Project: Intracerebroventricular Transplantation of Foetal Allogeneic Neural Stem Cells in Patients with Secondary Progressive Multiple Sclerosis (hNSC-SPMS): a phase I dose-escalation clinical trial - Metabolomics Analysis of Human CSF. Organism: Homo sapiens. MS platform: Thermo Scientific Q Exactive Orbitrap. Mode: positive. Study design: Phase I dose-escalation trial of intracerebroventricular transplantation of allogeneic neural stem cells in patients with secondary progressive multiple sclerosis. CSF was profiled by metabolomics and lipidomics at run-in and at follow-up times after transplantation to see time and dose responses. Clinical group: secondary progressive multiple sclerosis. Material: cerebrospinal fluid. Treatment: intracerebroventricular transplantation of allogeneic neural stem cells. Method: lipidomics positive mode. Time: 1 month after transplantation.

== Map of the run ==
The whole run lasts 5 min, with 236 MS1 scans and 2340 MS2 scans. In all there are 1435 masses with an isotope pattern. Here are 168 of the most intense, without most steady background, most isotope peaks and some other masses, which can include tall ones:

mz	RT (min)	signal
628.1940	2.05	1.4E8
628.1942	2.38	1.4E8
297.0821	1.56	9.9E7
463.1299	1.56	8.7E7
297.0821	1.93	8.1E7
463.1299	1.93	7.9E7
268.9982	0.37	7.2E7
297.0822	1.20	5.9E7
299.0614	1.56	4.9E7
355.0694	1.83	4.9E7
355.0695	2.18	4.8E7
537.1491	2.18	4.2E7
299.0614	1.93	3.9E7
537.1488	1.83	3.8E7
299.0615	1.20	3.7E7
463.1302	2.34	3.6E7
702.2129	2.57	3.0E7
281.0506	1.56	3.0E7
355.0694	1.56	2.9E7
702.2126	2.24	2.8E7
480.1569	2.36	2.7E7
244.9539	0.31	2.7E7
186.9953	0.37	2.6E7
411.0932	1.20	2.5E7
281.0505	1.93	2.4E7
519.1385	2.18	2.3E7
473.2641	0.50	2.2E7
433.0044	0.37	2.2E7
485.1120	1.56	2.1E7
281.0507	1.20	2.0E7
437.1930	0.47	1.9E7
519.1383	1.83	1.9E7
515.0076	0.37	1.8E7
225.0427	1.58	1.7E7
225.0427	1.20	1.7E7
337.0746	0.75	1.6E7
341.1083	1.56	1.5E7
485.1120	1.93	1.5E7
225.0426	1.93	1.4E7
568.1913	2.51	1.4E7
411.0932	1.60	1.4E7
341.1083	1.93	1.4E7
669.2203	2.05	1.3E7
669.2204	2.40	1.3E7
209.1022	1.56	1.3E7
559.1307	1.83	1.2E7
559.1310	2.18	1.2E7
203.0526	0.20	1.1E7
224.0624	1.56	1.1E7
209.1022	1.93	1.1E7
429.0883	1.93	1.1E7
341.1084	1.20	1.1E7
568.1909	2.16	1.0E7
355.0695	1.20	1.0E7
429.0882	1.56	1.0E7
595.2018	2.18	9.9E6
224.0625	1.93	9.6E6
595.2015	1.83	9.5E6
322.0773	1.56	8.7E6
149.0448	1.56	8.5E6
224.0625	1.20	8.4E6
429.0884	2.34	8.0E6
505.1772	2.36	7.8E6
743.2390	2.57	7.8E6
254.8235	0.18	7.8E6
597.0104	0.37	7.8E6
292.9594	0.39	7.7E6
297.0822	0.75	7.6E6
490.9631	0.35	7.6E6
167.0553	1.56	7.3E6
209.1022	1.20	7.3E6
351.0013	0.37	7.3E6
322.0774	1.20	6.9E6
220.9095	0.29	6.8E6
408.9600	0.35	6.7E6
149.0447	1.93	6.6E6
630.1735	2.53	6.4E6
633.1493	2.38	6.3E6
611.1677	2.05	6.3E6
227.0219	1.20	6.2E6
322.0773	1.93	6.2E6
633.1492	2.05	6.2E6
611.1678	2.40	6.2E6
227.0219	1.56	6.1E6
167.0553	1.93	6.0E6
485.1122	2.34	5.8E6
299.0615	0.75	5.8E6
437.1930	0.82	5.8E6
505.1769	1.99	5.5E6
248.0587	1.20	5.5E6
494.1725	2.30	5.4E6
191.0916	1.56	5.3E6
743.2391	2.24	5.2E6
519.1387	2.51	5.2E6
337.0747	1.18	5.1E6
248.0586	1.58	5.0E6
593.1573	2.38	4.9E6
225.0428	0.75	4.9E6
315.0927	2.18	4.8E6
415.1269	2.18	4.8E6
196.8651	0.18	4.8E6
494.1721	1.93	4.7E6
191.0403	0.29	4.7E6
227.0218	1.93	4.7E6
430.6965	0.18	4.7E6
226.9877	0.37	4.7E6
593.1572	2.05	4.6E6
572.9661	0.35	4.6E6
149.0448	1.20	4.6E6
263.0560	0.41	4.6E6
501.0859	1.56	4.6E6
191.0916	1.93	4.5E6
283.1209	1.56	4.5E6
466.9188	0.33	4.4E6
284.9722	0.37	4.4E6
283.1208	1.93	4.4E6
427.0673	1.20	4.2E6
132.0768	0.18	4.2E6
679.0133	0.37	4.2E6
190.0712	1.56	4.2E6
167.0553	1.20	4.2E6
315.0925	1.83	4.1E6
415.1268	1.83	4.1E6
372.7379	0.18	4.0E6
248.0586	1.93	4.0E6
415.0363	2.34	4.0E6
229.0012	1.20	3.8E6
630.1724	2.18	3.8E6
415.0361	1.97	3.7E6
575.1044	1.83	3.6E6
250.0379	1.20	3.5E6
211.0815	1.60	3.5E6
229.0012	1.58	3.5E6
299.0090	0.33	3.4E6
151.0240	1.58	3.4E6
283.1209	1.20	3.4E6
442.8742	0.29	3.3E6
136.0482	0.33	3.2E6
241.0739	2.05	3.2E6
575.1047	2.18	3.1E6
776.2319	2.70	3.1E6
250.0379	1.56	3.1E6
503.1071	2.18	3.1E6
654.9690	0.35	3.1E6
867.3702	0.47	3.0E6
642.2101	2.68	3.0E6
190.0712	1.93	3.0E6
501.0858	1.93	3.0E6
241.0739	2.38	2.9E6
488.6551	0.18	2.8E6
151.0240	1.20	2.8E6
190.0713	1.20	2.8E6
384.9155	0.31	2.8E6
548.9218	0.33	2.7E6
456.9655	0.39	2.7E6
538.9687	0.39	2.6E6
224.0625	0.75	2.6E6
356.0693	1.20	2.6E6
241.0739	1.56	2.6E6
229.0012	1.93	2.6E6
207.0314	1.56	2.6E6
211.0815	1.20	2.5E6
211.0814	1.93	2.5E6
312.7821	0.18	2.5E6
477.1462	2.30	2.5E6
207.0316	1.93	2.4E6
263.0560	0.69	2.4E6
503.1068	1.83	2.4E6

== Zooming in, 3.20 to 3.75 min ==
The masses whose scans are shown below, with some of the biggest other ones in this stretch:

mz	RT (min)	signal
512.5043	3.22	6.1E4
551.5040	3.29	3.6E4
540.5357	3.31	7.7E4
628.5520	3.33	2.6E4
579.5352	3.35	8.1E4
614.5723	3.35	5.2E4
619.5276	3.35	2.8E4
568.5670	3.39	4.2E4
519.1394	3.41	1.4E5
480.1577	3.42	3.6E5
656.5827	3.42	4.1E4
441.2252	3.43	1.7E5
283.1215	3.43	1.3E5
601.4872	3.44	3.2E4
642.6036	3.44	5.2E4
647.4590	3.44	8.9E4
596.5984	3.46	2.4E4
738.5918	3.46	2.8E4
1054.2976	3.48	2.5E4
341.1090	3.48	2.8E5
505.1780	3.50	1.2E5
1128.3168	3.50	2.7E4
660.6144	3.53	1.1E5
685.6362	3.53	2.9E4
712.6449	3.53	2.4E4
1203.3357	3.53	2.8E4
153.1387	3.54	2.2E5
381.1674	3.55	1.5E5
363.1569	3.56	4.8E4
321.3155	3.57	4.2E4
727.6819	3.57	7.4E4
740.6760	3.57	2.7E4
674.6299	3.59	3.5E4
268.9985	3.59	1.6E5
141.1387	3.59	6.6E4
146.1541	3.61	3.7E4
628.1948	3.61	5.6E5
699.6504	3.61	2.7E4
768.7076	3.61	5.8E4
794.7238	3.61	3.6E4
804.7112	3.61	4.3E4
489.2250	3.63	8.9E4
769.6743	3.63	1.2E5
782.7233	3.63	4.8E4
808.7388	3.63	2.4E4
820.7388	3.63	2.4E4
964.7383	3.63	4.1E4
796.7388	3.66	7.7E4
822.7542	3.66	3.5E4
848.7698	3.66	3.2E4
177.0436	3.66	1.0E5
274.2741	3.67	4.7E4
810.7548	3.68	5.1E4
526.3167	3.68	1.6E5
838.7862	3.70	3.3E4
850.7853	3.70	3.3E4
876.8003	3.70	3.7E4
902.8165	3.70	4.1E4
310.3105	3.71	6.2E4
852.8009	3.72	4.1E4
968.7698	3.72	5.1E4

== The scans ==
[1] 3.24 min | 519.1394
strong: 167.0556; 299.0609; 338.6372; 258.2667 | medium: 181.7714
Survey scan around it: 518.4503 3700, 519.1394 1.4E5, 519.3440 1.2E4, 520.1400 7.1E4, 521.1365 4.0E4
Likely siloxane background ion. A better scan would help confirm this.

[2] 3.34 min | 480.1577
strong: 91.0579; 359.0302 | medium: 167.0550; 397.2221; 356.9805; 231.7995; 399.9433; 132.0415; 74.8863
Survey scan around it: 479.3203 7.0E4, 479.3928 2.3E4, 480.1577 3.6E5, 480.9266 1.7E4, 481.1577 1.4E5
Likely siloxane background ion.

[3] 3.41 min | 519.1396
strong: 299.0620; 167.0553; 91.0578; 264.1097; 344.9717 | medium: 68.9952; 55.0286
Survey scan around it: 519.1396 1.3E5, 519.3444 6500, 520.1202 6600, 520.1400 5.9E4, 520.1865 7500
Likely siloxane background ion.

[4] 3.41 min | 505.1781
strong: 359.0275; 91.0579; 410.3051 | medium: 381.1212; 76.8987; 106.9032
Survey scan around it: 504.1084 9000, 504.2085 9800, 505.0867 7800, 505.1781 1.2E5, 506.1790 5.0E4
Likely siloxane background ion. A better scan would help confirm this.

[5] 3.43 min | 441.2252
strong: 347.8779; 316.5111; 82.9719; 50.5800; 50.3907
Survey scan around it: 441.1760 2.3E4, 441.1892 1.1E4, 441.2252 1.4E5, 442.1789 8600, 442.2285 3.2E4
Ion formula C24H34NaO6+; adduct and structure open. Another ion of the same compound would help confirm this. Some main peaks are unassigned, so the spectrum may be mixed.

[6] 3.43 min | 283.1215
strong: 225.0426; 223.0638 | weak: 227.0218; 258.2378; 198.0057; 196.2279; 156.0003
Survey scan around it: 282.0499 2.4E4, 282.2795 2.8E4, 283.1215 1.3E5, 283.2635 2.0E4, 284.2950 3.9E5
Likely siloxane background ion.

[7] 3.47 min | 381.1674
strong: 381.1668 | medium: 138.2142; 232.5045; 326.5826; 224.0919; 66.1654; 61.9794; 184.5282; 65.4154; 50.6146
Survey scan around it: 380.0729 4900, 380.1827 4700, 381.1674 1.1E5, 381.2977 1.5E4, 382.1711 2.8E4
Ion formula C21H26NaO5+; adduct and structure open. Another ion of the same compound would help confirm this. Some main peaks are unassigned, so the spectrum may be mixed.

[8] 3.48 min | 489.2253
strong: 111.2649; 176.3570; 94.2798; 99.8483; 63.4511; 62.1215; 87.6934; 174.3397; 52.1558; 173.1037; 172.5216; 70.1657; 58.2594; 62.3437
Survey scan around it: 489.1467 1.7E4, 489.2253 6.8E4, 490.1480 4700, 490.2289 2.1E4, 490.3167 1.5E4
Ion formula C28H34NaO6+; adduct and structure open. Another ion of the same compound would help confirm this. Some main peaks are unassigned, so the spectrum may be mixed.

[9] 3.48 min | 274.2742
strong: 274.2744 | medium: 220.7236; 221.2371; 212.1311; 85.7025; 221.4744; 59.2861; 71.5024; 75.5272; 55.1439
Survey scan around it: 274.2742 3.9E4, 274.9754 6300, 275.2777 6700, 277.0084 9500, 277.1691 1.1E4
Ion formula C16H36NO2+; adduct and structure open. A better scan would help confirm this. Some main peaks are unassigned, so the spectrum may be mixed.

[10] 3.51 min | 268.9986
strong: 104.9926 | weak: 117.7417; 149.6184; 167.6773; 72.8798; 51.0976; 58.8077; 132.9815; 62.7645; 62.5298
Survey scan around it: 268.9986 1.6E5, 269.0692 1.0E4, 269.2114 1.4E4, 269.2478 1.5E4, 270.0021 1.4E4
Likely salt cluster ion: C6H9O6Na4+. A better scan would help confirm this.

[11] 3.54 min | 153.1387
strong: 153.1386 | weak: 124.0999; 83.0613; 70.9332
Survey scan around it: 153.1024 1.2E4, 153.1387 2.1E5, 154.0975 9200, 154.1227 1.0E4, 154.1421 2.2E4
Ion formula C9H17N2+; adduct and structure open.
Peak assignments:
  83.0613 C4H7N2+ loss of C5H10
  153.1386 precursor

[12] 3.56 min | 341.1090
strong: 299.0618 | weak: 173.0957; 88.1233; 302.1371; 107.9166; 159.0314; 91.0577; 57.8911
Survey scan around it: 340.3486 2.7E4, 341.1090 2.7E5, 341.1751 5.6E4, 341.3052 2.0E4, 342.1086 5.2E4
Likely siloxane background ion.

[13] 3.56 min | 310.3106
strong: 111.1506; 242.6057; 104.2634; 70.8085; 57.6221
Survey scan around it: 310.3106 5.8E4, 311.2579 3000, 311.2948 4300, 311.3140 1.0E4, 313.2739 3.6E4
Ion formula C20H40NO+; adduct and structure open. A better scan would help confirm this. Some main peaks are unassigned, so the spectrum may be mixed.

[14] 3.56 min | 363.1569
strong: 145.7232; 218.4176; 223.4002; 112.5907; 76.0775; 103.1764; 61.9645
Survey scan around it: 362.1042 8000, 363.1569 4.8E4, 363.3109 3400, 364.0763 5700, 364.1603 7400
Ion formula C21H24NaO4+; adduct and structure open. Another ion of the same compound would help confirm this. Some main peaks are unassigned, so the spectrum may be mixed.

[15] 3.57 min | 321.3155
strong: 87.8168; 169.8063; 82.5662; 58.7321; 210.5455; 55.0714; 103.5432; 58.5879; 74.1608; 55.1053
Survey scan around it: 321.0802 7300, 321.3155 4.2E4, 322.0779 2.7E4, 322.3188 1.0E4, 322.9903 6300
Ion formula C22H41O+; adduct and structure open. Another ion of the same compound would help confirm this. Some main peaks are unassigned, so the spectrum may be mixed.

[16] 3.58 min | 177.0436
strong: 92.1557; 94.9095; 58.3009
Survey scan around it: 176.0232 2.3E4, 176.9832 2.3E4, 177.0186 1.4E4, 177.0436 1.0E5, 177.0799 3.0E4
Likely calcium adduct ion: CaC5H13O4+. A better scan would help confirm this.

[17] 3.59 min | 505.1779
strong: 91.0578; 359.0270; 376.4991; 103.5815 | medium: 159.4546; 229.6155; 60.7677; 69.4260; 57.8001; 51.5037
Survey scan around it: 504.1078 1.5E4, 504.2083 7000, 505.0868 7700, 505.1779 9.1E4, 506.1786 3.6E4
Likely siloxane background ion.

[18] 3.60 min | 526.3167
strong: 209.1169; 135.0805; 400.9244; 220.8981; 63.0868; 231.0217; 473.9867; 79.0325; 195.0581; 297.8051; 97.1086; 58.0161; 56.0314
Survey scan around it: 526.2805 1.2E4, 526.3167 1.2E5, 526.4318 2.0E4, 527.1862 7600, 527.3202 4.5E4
Ion formula C31H44NO6+; adduct and structure open. A better scan would help confirm this. Some main peaks are unassigned, so the spectrum may be mixed.

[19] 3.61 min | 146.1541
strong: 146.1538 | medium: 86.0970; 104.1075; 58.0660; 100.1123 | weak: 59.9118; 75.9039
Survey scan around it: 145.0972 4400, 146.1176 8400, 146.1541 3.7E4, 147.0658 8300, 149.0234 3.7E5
Likely formula C8H19NO ([M+H]+, ion C8H20NO+). Likely class: Organonitrogen compounds.
Chance of each structure for C8H19NO [M+H]+:
  N-ethyl-N-propylpropan-1-amine oxide, CCC[N+]([O-])(CC)CCC 31%
  CCCC[N+](C)([O-])CCC (in silico) 6%
  not listed 63%
Peak assignments:
  58.0660 C3H8N+ loss of C5H12O
  86.0970 C5H12N+ loss of C3H8O
  100.1123 C6H14N+ loss of C2H6O
  104.1075 C5H14NO+ loss of C3H6
  146.1538 precursor

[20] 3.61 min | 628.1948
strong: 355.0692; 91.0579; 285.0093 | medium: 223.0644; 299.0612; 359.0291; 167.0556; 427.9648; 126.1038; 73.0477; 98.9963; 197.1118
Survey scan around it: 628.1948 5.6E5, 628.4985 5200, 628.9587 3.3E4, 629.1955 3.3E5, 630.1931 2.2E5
Likely siloxane background ion.

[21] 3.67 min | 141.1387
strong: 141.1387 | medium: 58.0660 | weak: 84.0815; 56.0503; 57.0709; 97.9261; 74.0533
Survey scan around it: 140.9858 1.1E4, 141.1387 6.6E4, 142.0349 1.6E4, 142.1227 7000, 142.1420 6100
Ion formula C8H17N2+; adduct and structure open.
Peak assignments:
  56.0503 C3H6N+ loss of C5H11N
  57.0709 C4H9+ loss of C4H8N2
  58.0660 C3H8N+ loss of C5H9N
  84.0815 C5H10N+ loss of C3H7N
  141.1387 precursor

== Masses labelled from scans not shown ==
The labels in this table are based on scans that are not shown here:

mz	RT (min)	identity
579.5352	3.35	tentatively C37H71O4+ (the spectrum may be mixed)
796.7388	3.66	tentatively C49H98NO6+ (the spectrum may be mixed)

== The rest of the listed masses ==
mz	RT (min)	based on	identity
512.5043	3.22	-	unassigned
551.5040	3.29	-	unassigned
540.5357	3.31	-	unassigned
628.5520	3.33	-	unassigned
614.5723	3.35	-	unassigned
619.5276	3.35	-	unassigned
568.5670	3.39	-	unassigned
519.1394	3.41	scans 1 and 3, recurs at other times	probably a siloxane background ion (perhaps background, or a peak's tail)
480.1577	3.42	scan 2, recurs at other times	probably a siloxane background ion (perhaps background, or a peak's tail)
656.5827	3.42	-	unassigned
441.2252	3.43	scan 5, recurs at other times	probably C24H34NaO6+ (the spectrum may be mixed) (perhaps background, or a peak's tail)
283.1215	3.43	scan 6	probably a siloxane background ion
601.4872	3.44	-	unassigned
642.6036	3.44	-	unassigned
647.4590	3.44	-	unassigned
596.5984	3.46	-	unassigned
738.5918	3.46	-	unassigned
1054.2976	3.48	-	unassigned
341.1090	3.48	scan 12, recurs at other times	probably a siloxane background ion (perhaps background, or a peak's tail)
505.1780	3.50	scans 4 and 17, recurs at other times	probably a siloxane background ion (perhaps background, or a peak's tail)
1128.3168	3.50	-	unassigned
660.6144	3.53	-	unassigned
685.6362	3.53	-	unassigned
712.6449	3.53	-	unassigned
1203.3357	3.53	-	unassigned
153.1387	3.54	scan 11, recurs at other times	C9H17N2+ (perhaps background, or a peak's tail)
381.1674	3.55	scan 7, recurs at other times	probably C21H26NaO5+ (the spectrum may be mixed) (perhaps background, or a peak's tail)
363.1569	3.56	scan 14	probably C21H24NaO4+ (the spectrum may be mixed)
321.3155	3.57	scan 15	probably C22H41O+ (the spectrum may be mixed)
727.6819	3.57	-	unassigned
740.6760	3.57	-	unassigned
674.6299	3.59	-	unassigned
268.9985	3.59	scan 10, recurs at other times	probably a salt cluster ion (perhaps background, or a peak's tail)
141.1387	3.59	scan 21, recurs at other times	C8H17N2+ (perhaps background, or a peak's tail)
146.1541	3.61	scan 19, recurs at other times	probably C8H19NO [M+H]+ (perhaps background, or a peak's tail)
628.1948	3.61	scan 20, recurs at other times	probably a siloxane background ion (perhaps background, or a peak's tail)
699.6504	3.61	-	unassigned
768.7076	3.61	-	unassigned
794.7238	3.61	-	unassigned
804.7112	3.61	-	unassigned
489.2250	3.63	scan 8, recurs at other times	probably C28H34NaO6+ (the spectrum may be mixed) (perhaps background, or a peak's tail)
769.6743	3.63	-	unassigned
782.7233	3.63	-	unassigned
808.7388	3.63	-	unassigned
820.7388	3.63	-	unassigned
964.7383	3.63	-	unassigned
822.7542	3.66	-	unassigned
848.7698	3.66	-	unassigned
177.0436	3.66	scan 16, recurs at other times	probably a calcium adduct ion (perhaps background, or a peak's tail)
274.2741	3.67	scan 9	probably C16H36NO2+ (the spectrum may be mixed)
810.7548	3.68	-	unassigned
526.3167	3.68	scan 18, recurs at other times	probably C31H44NO6+ (the spectrum may be mixed) (perhaps background, or a peak's tail)
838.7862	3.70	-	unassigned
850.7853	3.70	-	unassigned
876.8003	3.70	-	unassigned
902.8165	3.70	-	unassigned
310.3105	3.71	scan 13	probably C20H40NO+ (the spectrum may be mixed)
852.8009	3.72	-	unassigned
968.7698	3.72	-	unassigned